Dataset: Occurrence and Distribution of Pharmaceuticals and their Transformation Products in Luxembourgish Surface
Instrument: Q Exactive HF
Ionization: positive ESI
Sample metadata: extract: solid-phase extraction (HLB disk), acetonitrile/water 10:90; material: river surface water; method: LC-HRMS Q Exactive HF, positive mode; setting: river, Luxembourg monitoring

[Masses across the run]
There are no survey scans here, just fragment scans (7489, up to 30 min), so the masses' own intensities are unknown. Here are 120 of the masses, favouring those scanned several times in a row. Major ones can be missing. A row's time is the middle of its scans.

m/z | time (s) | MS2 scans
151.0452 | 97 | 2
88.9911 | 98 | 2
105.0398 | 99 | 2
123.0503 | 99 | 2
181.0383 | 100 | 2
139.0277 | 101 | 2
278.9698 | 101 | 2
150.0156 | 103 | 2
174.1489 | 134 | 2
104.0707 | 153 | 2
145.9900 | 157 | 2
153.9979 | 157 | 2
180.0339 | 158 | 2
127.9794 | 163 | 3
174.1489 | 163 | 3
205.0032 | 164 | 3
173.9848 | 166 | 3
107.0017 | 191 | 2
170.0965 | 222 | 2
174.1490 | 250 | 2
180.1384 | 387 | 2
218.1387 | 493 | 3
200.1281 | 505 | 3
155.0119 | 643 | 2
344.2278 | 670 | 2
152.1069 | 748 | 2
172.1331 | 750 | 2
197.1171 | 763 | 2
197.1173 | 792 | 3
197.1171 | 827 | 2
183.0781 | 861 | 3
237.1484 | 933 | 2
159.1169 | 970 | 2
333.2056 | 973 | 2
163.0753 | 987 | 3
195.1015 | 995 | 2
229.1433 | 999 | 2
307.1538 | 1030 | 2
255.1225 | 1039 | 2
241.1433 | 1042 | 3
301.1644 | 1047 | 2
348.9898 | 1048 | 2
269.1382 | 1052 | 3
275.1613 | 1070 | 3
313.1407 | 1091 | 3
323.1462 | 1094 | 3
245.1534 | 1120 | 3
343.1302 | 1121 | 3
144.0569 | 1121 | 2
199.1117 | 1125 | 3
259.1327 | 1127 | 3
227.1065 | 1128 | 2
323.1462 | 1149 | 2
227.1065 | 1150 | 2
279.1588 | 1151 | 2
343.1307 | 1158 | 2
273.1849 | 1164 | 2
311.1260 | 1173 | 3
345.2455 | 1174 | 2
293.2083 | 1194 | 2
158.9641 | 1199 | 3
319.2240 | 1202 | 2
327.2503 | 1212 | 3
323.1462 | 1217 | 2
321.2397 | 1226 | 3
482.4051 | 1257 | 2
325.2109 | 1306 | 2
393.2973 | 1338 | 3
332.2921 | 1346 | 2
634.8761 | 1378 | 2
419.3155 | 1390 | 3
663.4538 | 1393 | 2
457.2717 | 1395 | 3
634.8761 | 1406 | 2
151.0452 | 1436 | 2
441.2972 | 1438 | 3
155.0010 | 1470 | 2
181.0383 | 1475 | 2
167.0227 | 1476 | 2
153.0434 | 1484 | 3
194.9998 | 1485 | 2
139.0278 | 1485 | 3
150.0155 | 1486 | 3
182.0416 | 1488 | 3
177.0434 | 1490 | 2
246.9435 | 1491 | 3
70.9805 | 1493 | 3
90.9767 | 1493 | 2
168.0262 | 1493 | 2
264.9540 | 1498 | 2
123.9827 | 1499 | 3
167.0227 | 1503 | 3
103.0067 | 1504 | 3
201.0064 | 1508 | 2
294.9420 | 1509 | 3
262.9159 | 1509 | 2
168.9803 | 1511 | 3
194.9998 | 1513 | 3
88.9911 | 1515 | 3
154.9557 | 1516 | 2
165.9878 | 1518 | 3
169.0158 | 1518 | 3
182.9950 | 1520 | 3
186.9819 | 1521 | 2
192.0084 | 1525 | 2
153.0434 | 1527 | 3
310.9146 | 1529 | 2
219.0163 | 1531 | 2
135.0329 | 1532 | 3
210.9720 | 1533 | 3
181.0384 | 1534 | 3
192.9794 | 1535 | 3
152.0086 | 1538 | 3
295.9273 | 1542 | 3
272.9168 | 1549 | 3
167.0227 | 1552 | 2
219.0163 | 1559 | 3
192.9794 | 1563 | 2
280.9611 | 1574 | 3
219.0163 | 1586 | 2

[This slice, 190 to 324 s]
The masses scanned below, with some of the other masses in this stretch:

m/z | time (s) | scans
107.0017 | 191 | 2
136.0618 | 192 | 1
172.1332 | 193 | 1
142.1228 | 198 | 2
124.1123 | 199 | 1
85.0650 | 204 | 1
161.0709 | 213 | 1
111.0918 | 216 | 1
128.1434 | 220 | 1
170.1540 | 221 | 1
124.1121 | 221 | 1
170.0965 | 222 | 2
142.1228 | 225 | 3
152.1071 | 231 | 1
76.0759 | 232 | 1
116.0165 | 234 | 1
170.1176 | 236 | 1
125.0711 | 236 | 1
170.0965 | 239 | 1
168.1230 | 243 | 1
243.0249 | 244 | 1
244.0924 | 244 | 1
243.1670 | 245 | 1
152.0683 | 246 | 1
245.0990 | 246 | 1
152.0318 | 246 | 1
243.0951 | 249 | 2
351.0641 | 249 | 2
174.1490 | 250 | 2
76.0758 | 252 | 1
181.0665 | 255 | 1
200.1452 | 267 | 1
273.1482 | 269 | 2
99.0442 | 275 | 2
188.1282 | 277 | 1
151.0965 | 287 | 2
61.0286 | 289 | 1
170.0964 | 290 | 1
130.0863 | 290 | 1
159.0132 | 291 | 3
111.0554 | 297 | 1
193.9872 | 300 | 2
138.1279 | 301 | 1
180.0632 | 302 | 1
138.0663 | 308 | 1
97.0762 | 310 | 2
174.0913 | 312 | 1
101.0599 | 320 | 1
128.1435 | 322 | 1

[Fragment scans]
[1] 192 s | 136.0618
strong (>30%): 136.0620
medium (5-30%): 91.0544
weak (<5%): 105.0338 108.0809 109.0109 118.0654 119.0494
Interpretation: Composition C5H6N5+; not identified further.

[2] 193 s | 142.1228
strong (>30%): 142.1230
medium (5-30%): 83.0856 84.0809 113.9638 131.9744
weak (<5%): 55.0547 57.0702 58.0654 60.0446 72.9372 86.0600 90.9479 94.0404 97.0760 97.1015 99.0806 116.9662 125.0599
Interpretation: Composition C8H16NO+; not identified further. This scan alone may not settle the call.

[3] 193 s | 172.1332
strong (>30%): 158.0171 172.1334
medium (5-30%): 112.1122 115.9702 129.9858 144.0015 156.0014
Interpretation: Best ion formula, uncertain: C9H18NO2+. Much of the strong signal is not assigned to this ion.

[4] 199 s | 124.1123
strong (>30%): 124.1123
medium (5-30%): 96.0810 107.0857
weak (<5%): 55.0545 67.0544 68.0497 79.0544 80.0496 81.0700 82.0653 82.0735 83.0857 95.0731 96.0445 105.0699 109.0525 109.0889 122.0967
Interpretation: Composition C8H14N+; not identified further. Estimated probability 1.00.
Assigned peaks:
  m/z 55.0545 C4H7+ loss of C4H7N
  m/z 67.0544 C5H7+ loss of C3H7N
  m/z 68.0497 C4H6N+ loss of C4H8
  m/z 79.0544 C6H7+ loss of C2H7N
  m/z 80.0496 C5H6N+ loss of C3H8
  m/z 81.0700 C6H9+ loss of C2H5N
  m/z 82.0653 C5H8N+ loss of C3H6
  m/z 83.0857 C6H11+ loss of C2H3N
  m/z 96.0810 C6H10N+ loss of C2H4
  m/z 107.0857 C8H11+ loss of NH3
  m/z 124.1123 C8H14N+ (precursor)

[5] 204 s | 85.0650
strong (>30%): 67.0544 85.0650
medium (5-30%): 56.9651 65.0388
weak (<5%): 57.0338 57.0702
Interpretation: Likely formula C5H8O ([M+H]+, ion C5H9O+). Estimated probability 0.98.
Possible structures for C5H8O [M+H]+ (probability):
  Cyclopentanone, O=C1CCCC1: 33%
  not listed: 67%
Assigned peaks:
  m/z 57.0702 C4H9+ loss of CO
  m/z 67.0544 C5H7+ loss of H2O
  m/z 85.0650 C5H9O+ (precursor)

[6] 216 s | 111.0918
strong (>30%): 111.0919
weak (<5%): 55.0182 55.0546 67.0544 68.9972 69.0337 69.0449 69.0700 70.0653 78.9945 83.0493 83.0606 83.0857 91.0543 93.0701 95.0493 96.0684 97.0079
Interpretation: Composition C6H11N2+; not identified further. Estimated probability 1.00.
Assigned peaks:
  m/z 55.0546 C4H7+ loss of C2H4N2
  m/z 67.0544 C5H7+ loss of CH4N2
  m/z 69.0449 C3H5N2+ loss of C3H6
  m/z 69.0700 C5H9+ loss of CH2N2
  m/z 70.0653 C4H8N+ loss of C2H3N
  m/z 83.0606 C4H7N2+ loss of C2H4
  m/z 111.0919 C6H11N2+ (precursor)

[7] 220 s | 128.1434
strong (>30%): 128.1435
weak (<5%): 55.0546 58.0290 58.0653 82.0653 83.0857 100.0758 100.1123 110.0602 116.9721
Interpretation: Likely formula C8H17N ([M+H]+, ion C8H18N+). Estimated probability 0.90. Likely class: Organonitrogen compounds.
Assigned peaks:
  m/z 55.0546 C4H7+ loss of C4H11N
  m/z 58.0653 C3H8N+ loss of C5H10
  m/z 83.0857 C6H11+ loss of C2H7N
  m/z 100.1123 C6H14N+ loss of C2H4
  m/z 128.1435 C8H18N+ (precursor)

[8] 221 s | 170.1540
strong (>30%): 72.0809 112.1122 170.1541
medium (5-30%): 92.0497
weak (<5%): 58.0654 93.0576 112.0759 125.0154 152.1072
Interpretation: Likely formula C10H19NO ([M+H]+, ion C10H20NO+). Estimated probability 0.93.
Assigned peaks:
  m/z 58.0654 C3H8N+
  m/z 72.0809 C4H10N+ loss of C6H10O
  m/z 112.0759 C6H10NO+ loss of C4H10
  m/z 112.1122 C7H14N+ loss of C3H6O
  m/z 170.1541 C10H20NO+ (precursor)

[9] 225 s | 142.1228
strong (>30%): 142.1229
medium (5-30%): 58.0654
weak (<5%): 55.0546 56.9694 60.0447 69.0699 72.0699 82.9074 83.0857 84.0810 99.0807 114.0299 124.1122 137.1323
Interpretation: Composition C8H16NO+; not identified further. Estimated probability 0.98.
Assigned peaks:
  m/z 55.0546 C4H7+ loss of C4H9NO
  m/z 58.0654 C3H8N+ loss of C5H8O
  m/z 60.0447 C2H6NO+ loss of C6H10
  m/z 69.0699 C5H9+ loss of C3H7NO
  m/z 83.0857 C6H11+ loss of C2H5NO
  m/z 84.0810 C5H10N+ loss of C3H6O
  m/z 99.0807 C6H11O+ loss of C2H5N
  m/z 124.1122 C8H14N+ loss of H2O
  m/z 142.1229 C8H16NO+ (precursor)

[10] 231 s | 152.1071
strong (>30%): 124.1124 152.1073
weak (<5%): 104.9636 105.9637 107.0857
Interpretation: Composition C9H14NO+; not identified further. Estimated probability 0.99.
Assigned peaks:
  m/z 124.1124 C8H14N+ loss of CO
  m/z 152.1073 C9H14NO+ (precursor)

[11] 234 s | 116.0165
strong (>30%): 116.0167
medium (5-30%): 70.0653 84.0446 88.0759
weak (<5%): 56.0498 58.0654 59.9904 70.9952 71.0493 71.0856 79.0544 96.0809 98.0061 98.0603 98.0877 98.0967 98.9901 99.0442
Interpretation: Likely formula C4H5NOS ([M+H]+, ion C4H6NOS+).

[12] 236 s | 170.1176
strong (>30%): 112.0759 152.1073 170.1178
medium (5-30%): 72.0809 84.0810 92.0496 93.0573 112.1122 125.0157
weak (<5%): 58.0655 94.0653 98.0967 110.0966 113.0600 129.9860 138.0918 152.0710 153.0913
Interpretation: Likely formula C9H15NO2 ([M+H]+, ion C9H16NO2+). Estimated probability 0.85.
Assigned peaks:
  m/z 58.0655 C3H8N+
  m/z 72.0809 C4H10N+ loss of C5H6O2
  m/z 84.0810 C5H10N+ loss of C4H6O2
  m/z 92.0496 C6H6N+
  m/z 93.0573 C6H7N+•
  m/z 94.0653 C6H8N+ loss of C3H8O2
  m/z 98.0967 C6H12N+ loss of C3H4O2
  m/z 110.0966 C7H12N+ loss of C2H4O2
  m/z 112.0759 C6H10NO+ loss of C3H6O
  m/z 112.1122 C7H14N+ loss of C2H2O2
  m/z 113.0600 C6H9O2+ loss of C3H7N
  m/z 152.1073 C9H14NO+ loss of H2O
  m/z 153.0913 C9H13O2+ loss of NH3
  m/z 170.1178 C9H16NO2+ (precursor)

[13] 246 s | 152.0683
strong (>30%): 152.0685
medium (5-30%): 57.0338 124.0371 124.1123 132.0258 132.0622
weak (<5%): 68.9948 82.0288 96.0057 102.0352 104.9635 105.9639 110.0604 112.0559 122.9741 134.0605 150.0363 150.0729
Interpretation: Composition C6H11NNaO2+; not identified further. Another ion of the same compound would help confirm this. Estimated probability 0.96.
Assigned peaks:
  m/z 57.0338 C3H5O+ loss of C3H6NNaO
  m/z 68.9948 CH2NaO2+ loss of C5H9N
  m/z 82.0288 C4H4NO+
  m/z 96.0057 C2H3NNaO2+ loss of C4H8
  m/z 110.0604 C6H8NO+
  m/z 124.0371 C4H7NNaO2+ loss of C2H4
  m/z 152.0685 C6H11NNaO2+ (precursor)

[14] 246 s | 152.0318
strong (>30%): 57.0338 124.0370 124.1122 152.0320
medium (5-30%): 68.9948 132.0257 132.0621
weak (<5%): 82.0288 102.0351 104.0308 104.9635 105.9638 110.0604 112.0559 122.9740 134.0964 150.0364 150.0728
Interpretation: Composition C5H7NNaO3+; not identified further. Another ion of the same compound would help confirm this. Estimated probability 0.92.
Assigned peaks:
  m/z 57.0338 C3H5O+ loss of C2H2NNaO2
  m/z 68.9948 CH2NaO2+ loss of C4H5NO
  m/z 124.0370 C4H7NNaO2+ loss of CO
  m/z 152.0320 C5H7NNaO3+ (precursor)

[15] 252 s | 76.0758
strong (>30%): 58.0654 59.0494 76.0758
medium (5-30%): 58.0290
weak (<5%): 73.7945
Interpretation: Likely formula C3H9NO ([M+H]+, ion C3H10NO+). Estimated probability 0.98. Likely class: Organonitrogen compounds.
Possible structures for C3H9NO [M+H]+ (probability):
  Alaninol, CC(N)CO: 34%
  3-Amino-1-propanol, NCCCO: 6%
  1-Amino-2-propanol, CC(O)CN: 4%
  not listed: 56%
Assigned peaks:
  m/z 58.0654 C3H8N+ loss of H2O
  m/z 59.0494 C3H7O+ loss of NH3
  m/z 76.0758 C3H10NO+ (precursor)

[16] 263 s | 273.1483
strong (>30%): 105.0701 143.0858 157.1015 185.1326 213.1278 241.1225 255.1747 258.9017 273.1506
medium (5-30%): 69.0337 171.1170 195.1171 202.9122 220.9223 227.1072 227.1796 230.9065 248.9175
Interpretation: Best ion formula, uncertain: C17H21O3+. Estimated probability 0.80.
Assigned peaks:
  m/z 69.0337 C4H5O+
  m/z 105.0701 C8H9+
  m/z 143.0858 C11H11+
  m/z 157.1015 C12H13+
  m/z 171.1170 C13H15+
  m/z 185.1326 C14H17+ loss of C3H4O3
  m/z 195.1171 C15H15+ loss of C2H6O3
  m/z 213.1278 C15H17O+ loss of C2H4O2
  m/z 227.1072 C15H15O2+ loss of C2H6O
  m/z 241.1225 C16H17O2+ loss of CH4O
  m/z 273.1506 C17H21O3+ (precursor)

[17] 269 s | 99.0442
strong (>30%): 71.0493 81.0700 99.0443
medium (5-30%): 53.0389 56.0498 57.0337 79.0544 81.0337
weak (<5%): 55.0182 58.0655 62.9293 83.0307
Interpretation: Composition C5H7O2+; not identified further. Estimated probability 1.00.
Assigned peaks:
  m/z 53.0389 C4H5+ loss of CH2O2
  m/z 57.0337 C3H5O+ loss of C2H2O
  m/z 71.0493 C4H7O+ loss of CO
  m/z 81.0337 C5H5O+ loss of H2O
  m/z 99.0443 C5H7O2+ (precursor)

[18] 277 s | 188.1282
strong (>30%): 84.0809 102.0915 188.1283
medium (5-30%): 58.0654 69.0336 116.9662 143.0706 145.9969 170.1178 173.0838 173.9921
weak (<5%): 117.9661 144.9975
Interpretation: Likely formula C9H17NO3 ([M+H]+, ion C9H18NO3+). Estimated probability 0.98.
Assigned peaks:
  m/z 58.0654 C3H8N+
  m/z 69.0336 C4H5O+
  m/z 84.0809 C5H10N+
  m/z 102.0915 C5H12NO+ loss of C4H6O2
  m/z 143.0706 C7H11O3+ loss of C2H7N
  m/z 170.1178 C9H16NO2+ loss of H2O
  m/z 188.1283 C9H18NO3+ (precursor)

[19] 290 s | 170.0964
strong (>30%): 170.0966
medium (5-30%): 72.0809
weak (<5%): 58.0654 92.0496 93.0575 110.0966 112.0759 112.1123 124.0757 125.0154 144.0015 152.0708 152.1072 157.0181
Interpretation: Composition C12H12N+; not identified further.

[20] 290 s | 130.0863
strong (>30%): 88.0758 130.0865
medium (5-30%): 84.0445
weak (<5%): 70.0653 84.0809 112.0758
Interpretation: Likely formula C6H11NO2 ([M+H]+, ion C6H12NO2+). Estimated probability 0.72.
Assigned peaks:
  m/z 84.0445 C4H6NO+ loss of C2H6O
  m/z 88.0758 C4H10NO+ loss of C2H2O
  m/z 112.0758 C6H10NO+ loss of H2O
  m/z 130.0865 C6H12NO2+ (precursor)

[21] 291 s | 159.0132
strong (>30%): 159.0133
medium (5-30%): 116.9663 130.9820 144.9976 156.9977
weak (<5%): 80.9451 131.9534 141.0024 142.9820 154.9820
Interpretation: Reads as inorganic or metal-containing ion. This scan alone may not settle the call. Estimated probability 0.78.

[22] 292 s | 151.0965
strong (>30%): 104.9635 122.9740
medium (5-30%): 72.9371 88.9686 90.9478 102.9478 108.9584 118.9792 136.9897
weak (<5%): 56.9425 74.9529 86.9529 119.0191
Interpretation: Likely formula C6H14O4 ([M+H]+, ion C6H15O4+). Much of the strong signal is not assigned to this ion.

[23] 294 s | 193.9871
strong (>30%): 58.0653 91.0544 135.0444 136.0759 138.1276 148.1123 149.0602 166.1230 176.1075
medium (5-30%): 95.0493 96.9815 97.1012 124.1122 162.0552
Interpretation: Not annotated.

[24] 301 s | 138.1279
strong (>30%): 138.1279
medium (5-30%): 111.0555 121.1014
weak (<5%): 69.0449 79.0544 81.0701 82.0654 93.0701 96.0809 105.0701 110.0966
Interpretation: Composition C9H16N+; not identified further. Estimated probability 1.00.
Assigned peaks:
  m/z 81.0701 C6H9+ loss of C3H7N
  m/z 82.0654 C5H8N+ loss of C4H8
  m/z 93.0701 C7H9+ loss of C2H7N
  m/z 96.0809 C6H10N+ loss of C3H6
  m/z 121.1014 C9H13+ loss of NH3
  m/z 138.1279 C9H16N+ (precursor)

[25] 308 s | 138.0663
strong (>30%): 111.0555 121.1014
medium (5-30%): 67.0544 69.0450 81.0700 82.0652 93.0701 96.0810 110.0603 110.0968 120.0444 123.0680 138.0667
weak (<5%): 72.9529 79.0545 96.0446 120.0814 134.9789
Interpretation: Composition C6H8N3O+; not identified further.

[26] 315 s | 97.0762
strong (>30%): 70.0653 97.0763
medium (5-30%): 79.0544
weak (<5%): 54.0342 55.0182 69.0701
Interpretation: Likely formula C5H8N2 ([M+H]+, ion C5H9N2+). Estimated probability 0.92.
Possible structures for C5H8N2 [M+H]+ (probability):
  pyrrolidine-2-carbonitrile, N#CC1CCCN1: 30%
  not listed: 70%
Assigned peaks:
  m/z 70.0653 C4H8N+ loss of HCN
  m/z 97.0763 C5H9N2+ (precursor)

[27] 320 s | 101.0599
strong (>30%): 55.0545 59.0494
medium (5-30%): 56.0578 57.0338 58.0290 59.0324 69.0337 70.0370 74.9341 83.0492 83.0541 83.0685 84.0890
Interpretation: Composition C5H9O2+; not identified further. Possibly formed in the source. Estimated probability 1.00.
Assigned peaks:
  m/z 55.0545 C4H7+ loss of CH2O2
  m/z 57.0338 C3H5O+ loss of C2H4O
  m/z 59.0494 C3H7O+ loss of C2H2O
  m/z 69.0337 C4H5O+ loss of CH4O
  m/z 83.0492 C5H7O+ loss of H2O

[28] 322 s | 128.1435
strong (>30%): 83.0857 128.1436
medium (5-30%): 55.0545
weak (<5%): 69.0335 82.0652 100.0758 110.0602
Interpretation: Composition C8H18N+; not identified further. Estimated probability 1.00. Likely class: Organonitrogen compounds.
Assigned peaks:
  m/z 55.0545 C4H7+ loss of C4H11N
  m/z 83.0857 C6H11+ loss of C2H7N
  m/z 128.1436 C8H18N+ (precursor)

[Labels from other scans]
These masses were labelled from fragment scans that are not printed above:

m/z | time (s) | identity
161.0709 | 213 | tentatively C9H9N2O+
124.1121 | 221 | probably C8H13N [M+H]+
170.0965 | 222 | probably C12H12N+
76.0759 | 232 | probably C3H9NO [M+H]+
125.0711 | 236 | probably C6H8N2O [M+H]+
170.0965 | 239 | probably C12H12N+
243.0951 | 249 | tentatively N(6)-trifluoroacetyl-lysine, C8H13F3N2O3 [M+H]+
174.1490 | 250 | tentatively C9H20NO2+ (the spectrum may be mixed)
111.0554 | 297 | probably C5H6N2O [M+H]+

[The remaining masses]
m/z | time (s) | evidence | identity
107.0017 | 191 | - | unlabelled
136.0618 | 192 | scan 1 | probably C5H6N5+
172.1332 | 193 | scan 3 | tentatively C9H18NO2+ (the spectrum may be mixed)
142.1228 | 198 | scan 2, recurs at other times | probably C8H16NO+ (perhaps background, or a peak's tail)
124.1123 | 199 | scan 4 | C8H14N+
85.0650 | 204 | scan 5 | probably C5H8O [M+H]+
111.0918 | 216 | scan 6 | C6H11N2+
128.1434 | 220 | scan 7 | probably C8H17N [M+H]+
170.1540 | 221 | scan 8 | probably C10H19NO [M+H]+
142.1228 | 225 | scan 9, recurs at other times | C8H16NO+ (perhaps background, or a peak's tail)
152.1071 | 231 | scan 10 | C9H14NO+
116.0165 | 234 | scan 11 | probably C4H5NOS [M+H]+
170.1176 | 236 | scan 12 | probably C9H15NO2 [M+H]+
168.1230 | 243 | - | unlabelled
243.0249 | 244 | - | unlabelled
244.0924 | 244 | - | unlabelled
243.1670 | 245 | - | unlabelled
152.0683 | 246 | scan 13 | probably C6H11NNaO2+
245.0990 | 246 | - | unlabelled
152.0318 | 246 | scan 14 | probably C5H7NNaO3+
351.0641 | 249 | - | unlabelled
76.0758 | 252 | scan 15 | probably C3H9NO [M+H]+
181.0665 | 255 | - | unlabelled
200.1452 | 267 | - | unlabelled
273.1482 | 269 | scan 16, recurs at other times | tentatively C17H21O3+ (perhaps background, or a peak's tail)
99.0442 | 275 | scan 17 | C5H7O2+
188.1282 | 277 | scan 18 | probably C9H17NO3 [M+H]+
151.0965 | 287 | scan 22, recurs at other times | probably C6H14O4 [M+H]+ (the spectrum may be mixed) (perhaps background, or a peak's tail)
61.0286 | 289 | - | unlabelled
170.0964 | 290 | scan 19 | probably C12H12N+
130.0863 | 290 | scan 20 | probably C6H11NO2 [M+H]+
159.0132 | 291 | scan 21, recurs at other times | probably an inorganic or metal-containing ion (perhaps background, or a peak's tail)
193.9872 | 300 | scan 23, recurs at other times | unlabelled (perhaps background, or a peak's tail)
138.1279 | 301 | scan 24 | C9H16N+
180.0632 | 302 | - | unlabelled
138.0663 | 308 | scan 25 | probably C6H8N3O+
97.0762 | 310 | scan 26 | probably C5H8N2 [M+H]+
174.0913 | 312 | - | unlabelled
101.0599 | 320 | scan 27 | C5H9O2+
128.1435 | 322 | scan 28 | C8H18N+